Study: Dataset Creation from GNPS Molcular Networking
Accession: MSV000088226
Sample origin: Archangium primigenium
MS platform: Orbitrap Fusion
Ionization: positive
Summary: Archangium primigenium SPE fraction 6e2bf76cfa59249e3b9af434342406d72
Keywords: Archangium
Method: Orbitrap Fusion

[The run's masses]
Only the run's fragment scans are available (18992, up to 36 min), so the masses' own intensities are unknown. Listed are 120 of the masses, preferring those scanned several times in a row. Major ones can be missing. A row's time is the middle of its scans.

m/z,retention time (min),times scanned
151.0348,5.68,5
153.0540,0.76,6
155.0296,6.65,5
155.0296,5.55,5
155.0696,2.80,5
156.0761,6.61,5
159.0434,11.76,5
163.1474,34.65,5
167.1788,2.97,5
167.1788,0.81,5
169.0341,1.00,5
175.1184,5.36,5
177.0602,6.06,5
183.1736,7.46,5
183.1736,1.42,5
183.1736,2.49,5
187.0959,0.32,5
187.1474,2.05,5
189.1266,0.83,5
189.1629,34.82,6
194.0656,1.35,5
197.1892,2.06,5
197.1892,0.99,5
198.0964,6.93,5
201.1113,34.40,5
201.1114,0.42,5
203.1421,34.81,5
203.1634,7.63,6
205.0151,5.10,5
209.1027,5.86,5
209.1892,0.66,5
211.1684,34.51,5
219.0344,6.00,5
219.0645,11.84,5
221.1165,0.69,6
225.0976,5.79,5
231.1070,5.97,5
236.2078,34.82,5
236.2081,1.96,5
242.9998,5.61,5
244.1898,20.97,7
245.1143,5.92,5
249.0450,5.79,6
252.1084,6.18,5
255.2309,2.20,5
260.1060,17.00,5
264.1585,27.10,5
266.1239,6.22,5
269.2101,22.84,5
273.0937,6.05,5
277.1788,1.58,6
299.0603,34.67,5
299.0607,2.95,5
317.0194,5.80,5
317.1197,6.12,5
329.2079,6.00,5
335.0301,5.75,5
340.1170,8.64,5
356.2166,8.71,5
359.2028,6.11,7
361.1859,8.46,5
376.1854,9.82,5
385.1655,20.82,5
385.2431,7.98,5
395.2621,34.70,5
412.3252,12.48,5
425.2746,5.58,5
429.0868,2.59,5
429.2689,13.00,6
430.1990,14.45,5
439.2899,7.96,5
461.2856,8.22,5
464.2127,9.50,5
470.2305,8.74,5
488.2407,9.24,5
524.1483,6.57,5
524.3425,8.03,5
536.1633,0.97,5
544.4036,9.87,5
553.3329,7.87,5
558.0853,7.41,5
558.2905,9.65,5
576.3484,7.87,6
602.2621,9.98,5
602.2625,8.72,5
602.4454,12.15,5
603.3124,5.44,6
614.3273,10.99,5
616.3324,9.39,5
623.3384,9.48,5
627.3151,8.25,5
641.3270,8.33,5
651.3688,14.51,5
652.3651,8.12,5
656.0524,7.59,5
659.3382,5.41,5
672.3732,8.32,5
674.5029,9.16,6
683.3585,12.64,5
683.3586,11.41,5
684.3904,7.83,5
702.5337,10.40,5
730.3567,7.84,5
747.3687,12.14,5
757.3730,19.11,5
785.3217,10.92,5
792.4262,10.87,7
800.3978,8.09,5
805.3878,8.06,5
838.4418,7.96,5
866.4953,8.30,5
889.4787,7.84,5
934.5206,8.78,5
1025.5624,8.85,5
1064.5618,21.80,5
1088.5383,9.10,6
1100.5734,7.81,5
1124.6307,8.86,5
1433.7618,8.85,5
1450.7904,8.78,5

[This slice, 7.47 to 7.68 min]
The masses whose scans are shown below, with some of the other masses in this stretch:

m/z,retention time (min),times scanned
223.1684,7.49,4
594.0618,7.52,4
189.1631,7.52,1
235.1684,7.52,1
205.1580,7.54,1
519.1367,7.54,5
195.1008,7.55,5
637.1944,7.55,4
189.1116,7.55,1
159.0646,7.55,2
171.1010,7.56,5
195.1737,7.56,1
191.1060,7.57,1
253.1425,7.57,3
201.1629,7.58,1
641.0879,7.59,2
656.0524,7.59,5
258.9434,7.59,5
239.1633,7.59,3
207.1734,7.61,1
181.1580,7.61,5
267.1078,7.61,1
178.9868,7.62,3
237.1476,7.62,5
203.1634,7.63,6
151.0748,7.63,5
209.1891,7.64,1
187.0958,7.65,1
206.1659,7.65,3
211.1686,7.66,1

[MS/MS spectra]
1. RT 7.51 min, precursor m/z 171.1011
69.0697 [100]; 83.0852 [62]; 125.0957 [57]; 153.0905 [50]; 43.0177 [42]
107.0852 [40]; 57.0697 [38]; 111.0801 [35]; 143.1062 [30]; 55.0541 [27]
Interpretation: Composition C9H15O3+; not identified further. Estimated probability 1.00.
Peak formulas, by exact mass:
  m/z 43.0177 C2H3O+ loss of C7H12O2
  m/z 55.0541 C4H7+ loss of C5H8O3
  m/z 57.0697 C4H9+ loss of C5H6O3
  m/z 69.0697 C5H9+ loss of C4H6O3
  m/z 83.0852 C6H11+ loss of C3H4O3
  m/z 107.0852 C8H11+ loss of CH2O2 + H2O
  m/z 111.0801 C7H11O+ loss of C2H4O2
  m/z 125.0957 C8H13O+ loss of CH2O2
  m/z 143.1062 C8H15O2+ loss of CO
  m/z 153.0905 C9H13O2+ loss of H2O

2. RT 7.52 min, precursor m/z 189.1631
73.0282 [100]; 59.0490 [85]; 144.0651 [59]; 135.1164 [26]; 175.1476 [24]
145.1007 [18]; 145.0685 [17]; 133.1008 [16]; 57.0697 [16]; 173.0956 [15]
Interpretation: Composition C14H21+; not identified further. May be an in-source fragment. Much of the strong signal is not assigned to this ion.

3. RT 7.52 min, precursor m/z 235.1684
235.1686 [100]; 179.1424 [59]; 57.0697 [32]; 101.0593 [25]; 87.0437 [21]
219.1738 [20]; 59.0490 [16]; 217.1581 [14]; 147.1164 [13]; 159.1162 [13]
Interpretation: Composition C15H23O2+; not identified further. Estimated probability 1.00.
Peak formulas, by exact mass:
  m/z 57.0697 C4H9+ loss of C11H14O2
  m/z 59.0490 C3H7O+ loss of C12H16O
  m/z 87.0437 C4H7O2+ loss of C11H16
  m/z 101.0593 C5H9O2+ loss of C10H14
  m/z 147.1164 C11H15+ loss of C4H8O2
  m/z 159.1162 C12H15+ loss of C3H8O2
  m/z 179.1424 C12H19O+ loss of C3H4O
  m/z 217.1581 C15H21O+ loss of H2O
  m/z 235.1686 C15H23O2+ (precursor)

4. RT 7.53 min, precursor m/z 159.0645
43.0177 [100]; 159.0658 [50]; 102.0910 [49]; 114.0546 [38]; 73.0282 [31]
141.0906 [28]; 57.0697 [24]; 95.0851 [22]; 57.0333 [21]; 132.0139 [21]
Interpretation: Ion C7H11O4+, likely [M+H]+ of C7H10O4; structure open.

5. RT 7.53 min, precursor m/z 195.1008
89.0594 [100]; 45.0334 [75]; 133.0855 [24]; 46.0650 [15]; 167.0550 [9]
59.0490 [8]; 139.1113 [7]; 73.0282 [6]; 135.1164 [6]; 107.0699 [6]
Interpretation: Composition C11H15O3+; not identified further. Estimated probability 1.00.
Peak formulas, by exact mass:
  m/z 45.0334 C2H5O+ loss of C9H10O2
  m/z 59.0490 C3H7O+ loss of C8H8O2
  m/z 73.0282 C3H5O2+ loss of C8H10O
  m/z 107.0699 C4H11O3+ loss of C7H4
  m/z 139.1113 C9H15O+ loss of C2O2

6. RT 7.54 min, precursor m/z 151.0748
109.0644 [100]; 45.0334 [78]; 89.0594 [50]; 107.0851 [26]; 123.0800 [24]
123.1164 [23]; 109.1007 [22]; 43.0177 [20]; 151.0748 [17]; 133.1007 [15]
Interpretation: Composition C9H11O2+; not identified further. Estimated probability 1.00.
Peak formulas, by exact mass:
  m/z 43.0177 C2H3O+ loss of C7H8O
  m/z 45.0334 C2H5O+ loss of C7H6O
  m/z 107.0851 C8H11+ loss of CO2
  m/z 109.0644 C7H9O+ loss of C2H2O
  m/z 123.0800 C8H11O+ loss of CO
  m/z 151.0748 C9H11O2+ (precursor)

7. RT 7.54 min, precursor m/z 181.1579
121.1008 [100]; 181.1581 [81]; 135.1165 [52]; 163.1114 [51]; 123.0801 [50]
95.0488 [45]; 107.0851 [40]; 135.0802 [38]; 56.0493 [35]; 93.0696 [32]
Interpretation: Ion C12H21O+, likely [M+H]+ of C12H20O; structure open. Estimated probability 0.77.
Peak formulas, by exact mass:
  m/z 93.0696 C7H9+ loss of C5H12O
  m/z 95.0488 C6H7O+ loss of C6H14
  m/z 107.0851 C8H11+ loss of C4H10O
  m/z 121.1008 C9H13+ loss of C3H8O
  m/z 123.0801 C8H11O+ loss of C4H10
  m/z 135.1165 C10H15+ loss of C2H6O
  m/z 181.1581 C12H21O+ (precursor)

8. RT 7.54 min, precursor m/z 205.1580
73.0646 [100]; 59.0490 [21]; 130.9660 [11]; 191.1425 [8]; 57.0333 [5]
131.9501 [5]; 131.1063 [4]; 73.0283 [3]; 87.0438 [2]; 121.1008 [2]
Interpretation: Composition C14H21O+; not identified further. This ion alone may not settle the call. Estimated probability 0.98.
Peak formulas, by exact mass:
  m/z 57.0333 C3H5O+ loss of C11H16
  m/z 59.0490 C3H7O+ loss of C11H14
  m/z 73.0646 C4H9O+ loss of C10H12
  m/z 191.1425 C13H19O+ loss of CH2

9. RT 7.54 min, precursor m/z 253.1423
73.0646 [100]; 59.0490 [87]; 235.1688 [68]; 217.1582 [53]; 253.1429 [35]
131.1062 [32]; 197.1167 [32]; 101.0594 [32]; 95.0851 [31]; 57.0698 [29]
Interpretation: Ion C14H21O4+, likely [M+H]+ of C14H20O4; structure open. Estimated probability 0.92.
Peak formulas, by exact mass:
  m/z 57.0698 C4H9+ loss of C10H12O4
  m/z 59.0490 C3H7O+ loss of C11H14O3
  m/z 73.0646 C4H9O+ loss of C10H12O3
  m/z 95.0851 C7H11+ loss of C7H10O4
  m/z 101.0594 C5H9O2+ loss of C9H12O2
  m/z 131.1062 C7H15O2+ loss of C7H6O2
  m/z 197.1167 C11H17O3+ loss of C3H4O
  m/z 253.1429 C14H21O4+ (precursor)

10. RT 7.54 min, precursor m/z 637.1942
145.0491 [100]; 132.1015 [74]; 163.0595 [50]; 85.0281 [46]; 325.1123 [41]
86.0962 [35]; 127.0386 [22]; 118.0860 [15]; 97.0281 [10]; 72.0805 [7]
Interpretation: By mass alone: 163.0595 C6H11O5+, 145.0491 C6H9O4+, 132.1015 C6H14NO2+, 127.0386 C6H7O3+, 118.0860 C5H12NO2+, 97.0281 C5H5O2+, 86.0962 C5H12N+, 85.0281 C4H5O2+, 72.0805 C4H10N+. Candidate ion formulas, none certain: C31H33N4O9S+ 0.11. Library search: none.

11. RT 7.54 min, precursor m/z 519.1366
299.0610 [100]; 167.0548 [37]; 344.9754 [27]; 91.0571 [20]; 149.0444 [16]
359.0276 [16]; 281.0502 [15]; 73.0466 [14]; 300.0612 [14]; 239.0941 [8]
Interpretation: By mass alone: 149.0444 C5H9O5+. No confident formula. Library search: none.

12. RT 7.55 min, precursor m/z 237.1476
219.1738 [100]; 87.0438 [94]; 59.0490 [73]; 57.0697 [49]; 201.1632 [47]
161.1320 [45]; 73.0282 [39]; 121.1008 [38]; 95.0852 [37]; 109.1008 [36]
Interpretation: Ion C14H21O3+, likely [M+H]+ of C14H20O3; structure open. Estimated probability 0.96.
Peak formulas, by exact mass:
  m/z 57.0697 C4H9+ loss of C10H12O3
  m/z 59.0490 C3H7O+ loss of C11H14O2
  m/z 73.0282 C3H5O2+ loss of C11H16O
  m/z 87.0438 C4H7O2+ loss of C10H14O
  m/z 95.0852 C7H11+ loss of C7H10O3
  m/z 109.1008 C8H13+ loss of C6H8O3
  m/z 121.1008 C9H13+ loss of C5H8O3
  m/z 161.1320 C12H17+ loss of C2H4O3

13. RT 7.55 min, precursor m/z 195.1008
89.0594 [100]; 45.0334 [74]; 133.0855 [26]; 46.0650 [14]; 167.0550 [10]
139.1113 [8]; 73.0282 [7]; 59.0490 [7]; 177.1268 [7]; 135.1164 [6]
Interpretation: Composition C11H15O3+; not identified further. Estimated probability 1.00.
Peak formulas, by exact mass:
  m/z 45.0334 C2H5O+ loss of C9H10O2
  m/z 59.0490 C3H7O+ loss of C8H8O2
  m/z 73.0282 C3H5O2+ loss of C8H10O
  m/z 139.1113 C9H15O+ loss of C2O2

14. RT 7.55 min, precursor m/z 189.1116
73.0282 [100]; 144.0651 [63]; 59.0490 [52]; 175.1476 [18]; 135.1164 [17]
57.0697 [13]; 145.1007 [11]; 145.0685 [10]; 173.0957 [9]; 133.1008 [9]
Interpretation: Ion C9H17O4+, likely [M+H]+ of C9H16O4; structure open. Estimated probability 0.82.
Peak formulas, by exact mass:
  m/z 57.0697 C4H9+ loss of C5H8O4
  m/z 59.0490 C3H7O+ loss of C6H10O3
  m/z 73.0282 C3H5O2+ loss of C6H12O2

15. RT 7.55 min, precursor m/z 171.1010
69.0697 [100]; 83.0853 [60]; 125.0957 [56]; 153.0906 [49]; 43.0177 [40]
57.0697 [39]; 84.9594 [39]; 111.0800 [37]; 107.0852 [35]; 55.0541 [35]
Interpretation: Ion C9H15O3+, likely [M+H]+ of C9H14O3; structure open. Estimated probability 0.95.
Peak formulas, by exact mass:
  m/z 43.0177 C2H3O+ loss of C7H12O2
  m/z 55.0541 C4H7+ loss of C5H8O3
  m/z 57.0697 C4H9+ loss of C5H6O3
  m/z 69.0697 C5H9+ loss of C4H6O3
  m/z 83.0853 C6H11+ loss of C3H4O3
  m/z 107.0852 C8H11+ loss of CH2O2 + H2O
  m/z 111.0800 C7H11O+ loss of C2H4O2
  m/z 125.0957 C8H13O+ loss of CH2O2
  m/z 153.0906 C9H13O2+ loss of H2O

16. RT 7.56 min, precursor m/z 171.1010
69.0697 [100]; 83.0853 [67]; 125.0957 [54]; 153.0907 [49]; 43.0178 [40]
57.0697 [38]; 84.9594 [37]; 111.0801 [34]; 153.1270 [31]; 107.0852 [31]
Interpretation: Composition C9H15O3+; not identified further. Estimated probability 1.00.
Peak formulas, by exact mass:
  m/z 43.0178 C2H3O+ loss of C7H12O2
  m/z 57.0697 C4H9+ loss of C5H6O3
  m/z 69.0697 C5H9+ loss of C4H6O3
  m/z 83.0853 C6H11+ loss of C3H4O3
  m/z 107.0852 C8H11+ loss of CH2O2 + H2O
  m/z 111.0801 C7H11O+ loss of C2H4O2
  m/z 125.0957 C8H13O+ loss of CH2O2
  m/z 153.0907 C9H13O2+ loss of H2O

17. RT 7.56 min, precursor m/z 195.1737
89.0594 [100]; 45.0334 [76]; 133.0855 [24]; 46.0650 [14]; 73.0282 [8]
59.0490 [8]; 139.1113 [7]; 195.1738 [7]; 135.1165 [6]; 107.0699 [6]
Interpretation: Ion C13H23O+, likely [M+H]+ of C13H22O; structure open. Much of the strong signal is not assigned to this ion.

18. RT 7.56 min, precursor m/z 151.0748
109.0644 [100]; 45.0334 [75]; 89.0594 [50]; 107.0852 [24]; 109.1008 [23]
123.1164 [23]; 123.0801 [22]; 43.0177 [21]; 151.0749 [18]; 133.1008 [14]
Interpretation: Composition C9H11O2+; not identified further. Estimated probability 1.00.
Peak formulas, by exact mass:
  m/z 43.0177 C2H3O+ loss of C7H8O
  m/z 45.0334 C2H5O+ loss of C7H6O
  m/z 107.0852 C8H11+ loss of CO2
  m/z 109.0644 C7H9O+ loss of C2H2O
  m/z 123.0801 C8H11O+ loss of CO
  m/z 151.0749 C9H11O2+ (precursor)

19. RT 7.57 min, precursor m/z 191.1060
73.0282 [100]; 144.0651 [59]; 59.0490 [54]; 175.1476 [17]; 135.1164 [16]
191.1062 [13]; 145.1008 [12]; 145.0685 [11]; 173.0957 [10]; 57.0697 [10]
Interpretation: Composition C12H15O2+; not identified further. Estimated probability 0.99.
Peak formulas, by exact mass:
  m/z 57.0697 C4H9+ loss of C8H6O2
  m/z 59.0490 C3H7O+ loss of C9H8O
  m/z 73.0282 C3H5O2+ loss of C9H10
  m/z 135.1164 C10H15+ loss of C2O2
  m/z 145.1008 C11H13+ loss of CH2O2
  m/z 173.0957 C12H13O+ loss of H2O
  m/z 191.1062 C12H15O2+ (precursor)

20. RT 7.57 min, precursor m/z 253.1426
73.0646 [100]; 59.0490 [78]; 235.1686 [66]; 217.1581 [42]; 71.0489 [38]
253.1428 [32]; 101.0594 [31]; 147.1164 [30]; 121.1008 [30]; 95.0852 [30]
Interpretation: Ion C14H21O4+, likely [M+H]+ of C14H20O4; structure open. Estimated probability 0.92.
Peak formulas, by exact mass:
  m/z 59.0490 C3H7O+ loss of C11H14O3
  m/z 71.0489 C4H7O+ loss of C10H14O3
  m/z 73.0646 C4H9O+ loss of C10H12O3
  m/z 95.0852 C7H11+ loss of C7H10O4
  m/z 101.0594 C5H9O2+ loss of C9H12O2
  m/z 121.1008 C9H13+ loss of C5H8O4
  m/z 147.1164 C11H15+ loss of C3H6O4
  m/z 253.1428 C14H21O4+ (precursor)

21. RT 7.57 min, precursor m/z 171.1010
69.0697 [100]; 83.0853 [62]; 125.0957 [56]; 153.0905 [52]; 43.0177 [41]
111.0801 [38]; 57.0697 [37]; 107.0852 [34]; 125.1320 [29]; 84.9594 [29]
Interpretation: Composition C9H15O3+; not identified further. Estimated probability 1.00.
Peak formulas, by exact mass:
  m/z 43.0177 C2H3O+ loss of C7H12O2
  m/z 57.0697 C4H9+ loss of C5H6O3
  m/z 69.0697 C5H9+ loss of C4H6O3
  m/z 83.0853 C6H11+ loss of C3H4O3
  m/z 107.0852 C8H11+ loss of CH2O2 + H2O
  m/z 111.0801 C7H11O+ loss of C2H4O2
  m/z 125.0957 C8H13O+ loss of CH2O2
  m/z 153.0905 C9H13O2+ loss of H2O

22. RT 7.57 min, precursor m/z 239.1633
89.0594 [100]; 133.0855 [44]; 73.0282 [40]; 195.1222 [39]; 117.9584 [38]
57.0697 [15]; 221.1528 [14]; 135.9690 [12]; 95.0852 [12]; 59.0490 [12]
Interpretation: Composition C14H23O3+; not identified further. Estimated probability 1.00.
Peak formulas, by exact mass:
  m/z 57.0697 C4H9+ loss of C10H14O3
  m/z 59.0490 C3H7O+ loss of C11H16O2
  m/z 73.0282 C3H5O2+ loss of C11H18O
  m/z 95.0852 C7H11+ loss of C7H12O3
  m/z 221.1528 C14H21O2+ loss of H2O

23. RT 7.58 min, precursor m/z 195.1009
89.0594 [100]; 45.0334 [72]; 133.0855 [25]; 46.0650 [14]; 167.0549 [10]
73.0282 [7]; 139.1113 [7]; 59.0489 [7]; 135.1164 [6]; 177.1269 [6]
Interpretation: Composition C11H15O3+; not identified further. Estimated probability 1.00.
Peak formulas, by exact mass:
  m/z 45.0334 C2H5O+ loss of C9H10O2
  m/z 59.0489 C3H7O+ loss of C8H8O2
  m/z 73.0282 C3H5O2+ loss of C8H10O
  m/z 139.1113 C9H15O+ loss of C2O2

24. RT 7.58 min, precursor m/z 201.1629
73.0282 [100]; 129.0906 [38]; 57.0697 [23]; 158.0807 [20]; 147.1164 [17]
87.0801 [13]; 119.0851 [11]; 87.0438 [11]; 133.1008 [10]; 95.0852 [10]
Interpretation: Tentative composition C15H21+. The call may need more than this one scan. Much of the strong signal is not assigned to this ion.

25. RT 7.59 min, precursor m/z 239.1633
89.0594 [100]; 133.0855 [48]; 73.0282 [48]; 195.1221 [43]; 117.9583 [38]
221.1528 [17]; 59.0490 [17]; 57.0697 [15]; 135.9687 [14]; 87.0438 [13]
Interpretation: Ion C14H23O3+, likely [M+H]+ of C14H22O3; structure open. Estimated probability 0.97.
Peak formulas, by exact mass:
  m/z 57.0697 C4H9+ loss of C10H14O3
  m/z 59.0490 C3H7O+ loss of C11H16O2
  m/z 73.0282 C3H5O2+ loss of C11H18O
  m/z 87.0438 C4H7O2+ loss of C10H16O
  m/z 221.1528 C14H21O2+ loss of H2O

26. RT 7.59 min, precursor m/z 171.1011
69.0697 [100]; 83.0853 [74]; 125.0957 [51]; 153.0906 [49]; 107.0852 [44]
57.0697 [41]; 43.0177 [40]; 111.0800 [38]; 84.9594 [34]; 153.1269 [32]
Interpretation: Composition C9H15O3+; not identified further. Estimated probability 1.00.
Peak formulas, by exact mass:
  m/z 43.0177 C2H3O+ loss of C7H12O2
  m/z 57.0697 C4H9+ loss of C5H6O3
  m/z 69.0697 C5H9+ loss of C4H6O3
  m/z 83.0853 C6H11+ loss of C3H4O3
  m/z 107.0852 C8H11+ loss of CH2O2 + H2O
  m/z 111.0800 C7H11O+ loss of C2H4O2
  m/z 125.0957 C8H13O+ loss of CH2O2
  m/z 153.0906 C9H13O2+ loss of H2O

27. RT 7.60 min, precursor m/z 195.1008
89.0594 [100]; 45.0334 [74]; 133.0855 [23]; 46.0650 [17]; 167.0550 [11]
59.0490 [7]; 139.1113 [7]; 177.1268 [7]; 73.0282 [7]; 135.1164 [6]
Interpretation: Composition C11H15O3+; not identified further. Estimated probability 1.00.
Peak formulas, by exact mass:
  m/z 45.0334 C2H5O+ loss of C9H10O2
  m/z 59.0490 C3H7O+ loss of C8H8O2
  m/z 73.0282 C3H5O2+ loss of C8H10O
  m/z 139.1113 C9H15O+ loss of C2O2

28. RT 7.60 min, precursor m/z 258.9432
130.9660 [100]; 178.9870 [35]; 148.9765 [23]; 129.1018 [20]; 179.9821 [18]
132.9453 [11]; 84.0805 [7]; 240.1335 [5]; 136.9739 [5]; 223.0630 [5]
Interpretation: Likely inorganic or metal-containing ion. Estimated probability 0.80.

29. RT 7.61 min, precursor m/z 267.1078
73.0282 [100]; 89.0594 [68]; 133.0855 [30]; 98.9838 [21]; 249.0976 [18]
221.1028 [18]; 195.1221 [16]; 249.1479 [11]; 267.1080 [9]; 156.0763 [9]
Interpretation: Tentative composition C11H15N4O4+. The call may need more than this one scan. Estimated probability 0.59.
Possible structures for C11H14N4O4 [M+H]+ (probability):
  0.43 1-(3-carboxypropyl)-3,7-dimethylxanthine, Cn1cnc2c1c(=O)n(CCCC(=O)O)c(=O)n2C
  0.57 not listed
Peak formulas, by exact mass:
  m/z 73.0282 C3H5O2+ loss of C8H10N4O2
  m/z 89.0594 C4H9O2+ loss of C7H6N4O2
  m/z 156.0763 C6H10N3O2+ loss of C5H5NO2
  m/z 221.1028 C10H13N4O2+ loss of CH2O2
  m/z 249.0976 C11H13N4O3+ loss of H2O
  m/z 267.1080 C11H15N4O4+ (precursor)

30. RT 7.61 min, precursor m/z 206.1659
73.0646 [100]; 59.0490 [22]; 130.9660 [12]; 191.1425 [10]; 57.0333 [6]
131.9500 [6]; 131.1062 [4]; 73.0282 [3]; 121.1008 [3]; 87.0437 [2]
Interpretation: No confident formula. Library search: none.

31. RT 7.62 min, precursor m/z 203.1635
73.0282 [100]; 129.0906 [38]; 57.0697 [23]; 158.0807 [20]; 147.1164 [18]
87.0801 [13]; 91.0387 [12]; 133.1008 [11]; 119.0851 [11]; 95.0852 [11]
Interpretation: Ion C11H23O3+, likely [M+H]+ of C11H22O3; structure open. Estimated probability 0.97.
Peak formulas, by exact mass:
  m/z 57.0697 C4H9+ loss of C7H14O3
  m/z 73.0282 C3H5O2+ loss of C8H18O
  m/z 87.0801 C5H11O+ loss of C6H12O2
  m/z 91.0387 C3H7O3+ loss of C8H16
  m/z 95.0852 C7H11+
  m/z 119.0851 C9H11+
  m/z 129.0906 C7H13O2+ loss of C4H10O
  m/z 133.1008 C10H13+

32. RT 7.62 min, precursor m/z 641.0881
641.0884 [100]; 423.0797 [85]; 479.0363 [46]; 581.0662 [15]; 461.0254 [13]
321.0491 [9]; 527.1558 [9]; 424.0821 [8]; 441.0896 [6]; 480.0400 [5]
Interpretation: Losses from the precursor: C2H4O2 to 581.0662, C6H10O5 to 479.0363, C6H12O6 to 461.0254. No confident formula. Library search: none.

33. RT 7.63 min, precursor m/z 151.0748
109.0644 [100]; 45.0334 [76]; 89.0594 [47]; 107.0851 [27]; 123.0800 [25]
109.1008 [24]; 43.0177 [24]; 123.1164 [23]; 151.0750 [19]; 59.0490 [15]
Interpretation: Composition C9H11O2+; not identified further. Estimated probability 1.00.
Peak formulas, by exact mass:
  m/z 43.0177 C2H3O+ loss of C7H8O
  m/z 45.0334 C2H5O+ loss of C7H6O
  m/z 59.0490 C3H7O+ loss of C6H4O
  m/z 107.0851 C8H11+ loss of CO2
  m/z 109.0644 C7H9O+ loss of C2H2O
  m/z 123.0800 C8H11O+ loss of CO
  m/z 151.0750 C9H11O2+ (precursor)

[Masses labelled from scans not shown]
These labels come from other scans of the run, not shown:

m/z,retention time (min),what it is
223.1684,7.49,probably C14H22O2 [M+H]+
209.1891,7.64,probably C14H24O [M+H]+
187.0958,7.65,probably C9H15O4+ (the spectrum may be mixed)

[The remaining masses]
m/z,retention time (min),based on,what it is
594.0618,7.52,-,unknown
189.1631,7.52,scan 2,probably C14H21+ (the spectrum may be mixed)
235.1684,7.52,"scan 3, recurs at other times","C15H23O2+ (perhaps background, or a peak's tail)"
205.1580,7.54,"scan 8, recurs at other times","probably C14H21O+ (perhaps background, or a peak's tail)"
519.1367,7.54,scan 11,unknown
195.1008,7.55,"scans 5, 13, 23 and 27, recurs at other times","C11H15O3+ (perhaps background, or a peak's tail)"
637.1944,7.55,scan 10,unknown
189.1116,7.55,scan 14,probably C9H16O4 [M+H]+
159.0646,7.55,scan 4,probably C7H10O4 [M+H]+
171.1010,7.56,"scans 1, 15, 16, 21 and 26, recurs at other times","probably C9H14O3 [M+H]+ (perhaps background, or a peak's tail)"
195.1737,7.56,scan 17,probably C13H22O [M+H]+ (the spectrum may be mixed)
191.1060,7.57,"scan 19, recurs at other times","C12H15O2+ (perhaps background, or a peak's tail)"
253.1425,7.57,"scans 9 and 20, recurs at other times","probably C14H20O4 [M+H]+ (perhaps background, or a peak's tail)"
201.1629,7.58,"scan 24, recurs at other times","tentatively C15H21+ (the spectrum may be mixed) (perhaps background, or a peak's tail)"
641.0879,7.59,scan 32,unknown
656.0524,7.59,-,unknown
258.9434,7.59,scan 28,probably an inorganic or metal-containing ion
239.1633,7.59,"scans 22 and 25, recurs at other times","probably C14H22O3 [M+H]+ (perhaps background, or a peak's tail)"
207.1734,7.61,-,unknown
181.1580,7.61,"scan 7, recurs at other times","probably C12H20O [M+H]+ (perhaps background, or a peak's tail)"
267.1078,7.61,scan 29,tentatively C11H15N4O4+
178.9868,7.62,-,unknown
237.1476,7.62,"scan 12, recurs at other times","probably C14H20O3 [M+H]+ (perhaps background, or a peak's tail)"
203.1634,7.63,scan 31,probably C11H22O3 [M+H]+
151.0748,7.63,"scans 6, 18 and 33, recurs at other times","C9H11O2+ (perhaps background, or a peak's tail)"
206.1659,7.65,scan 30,unknown
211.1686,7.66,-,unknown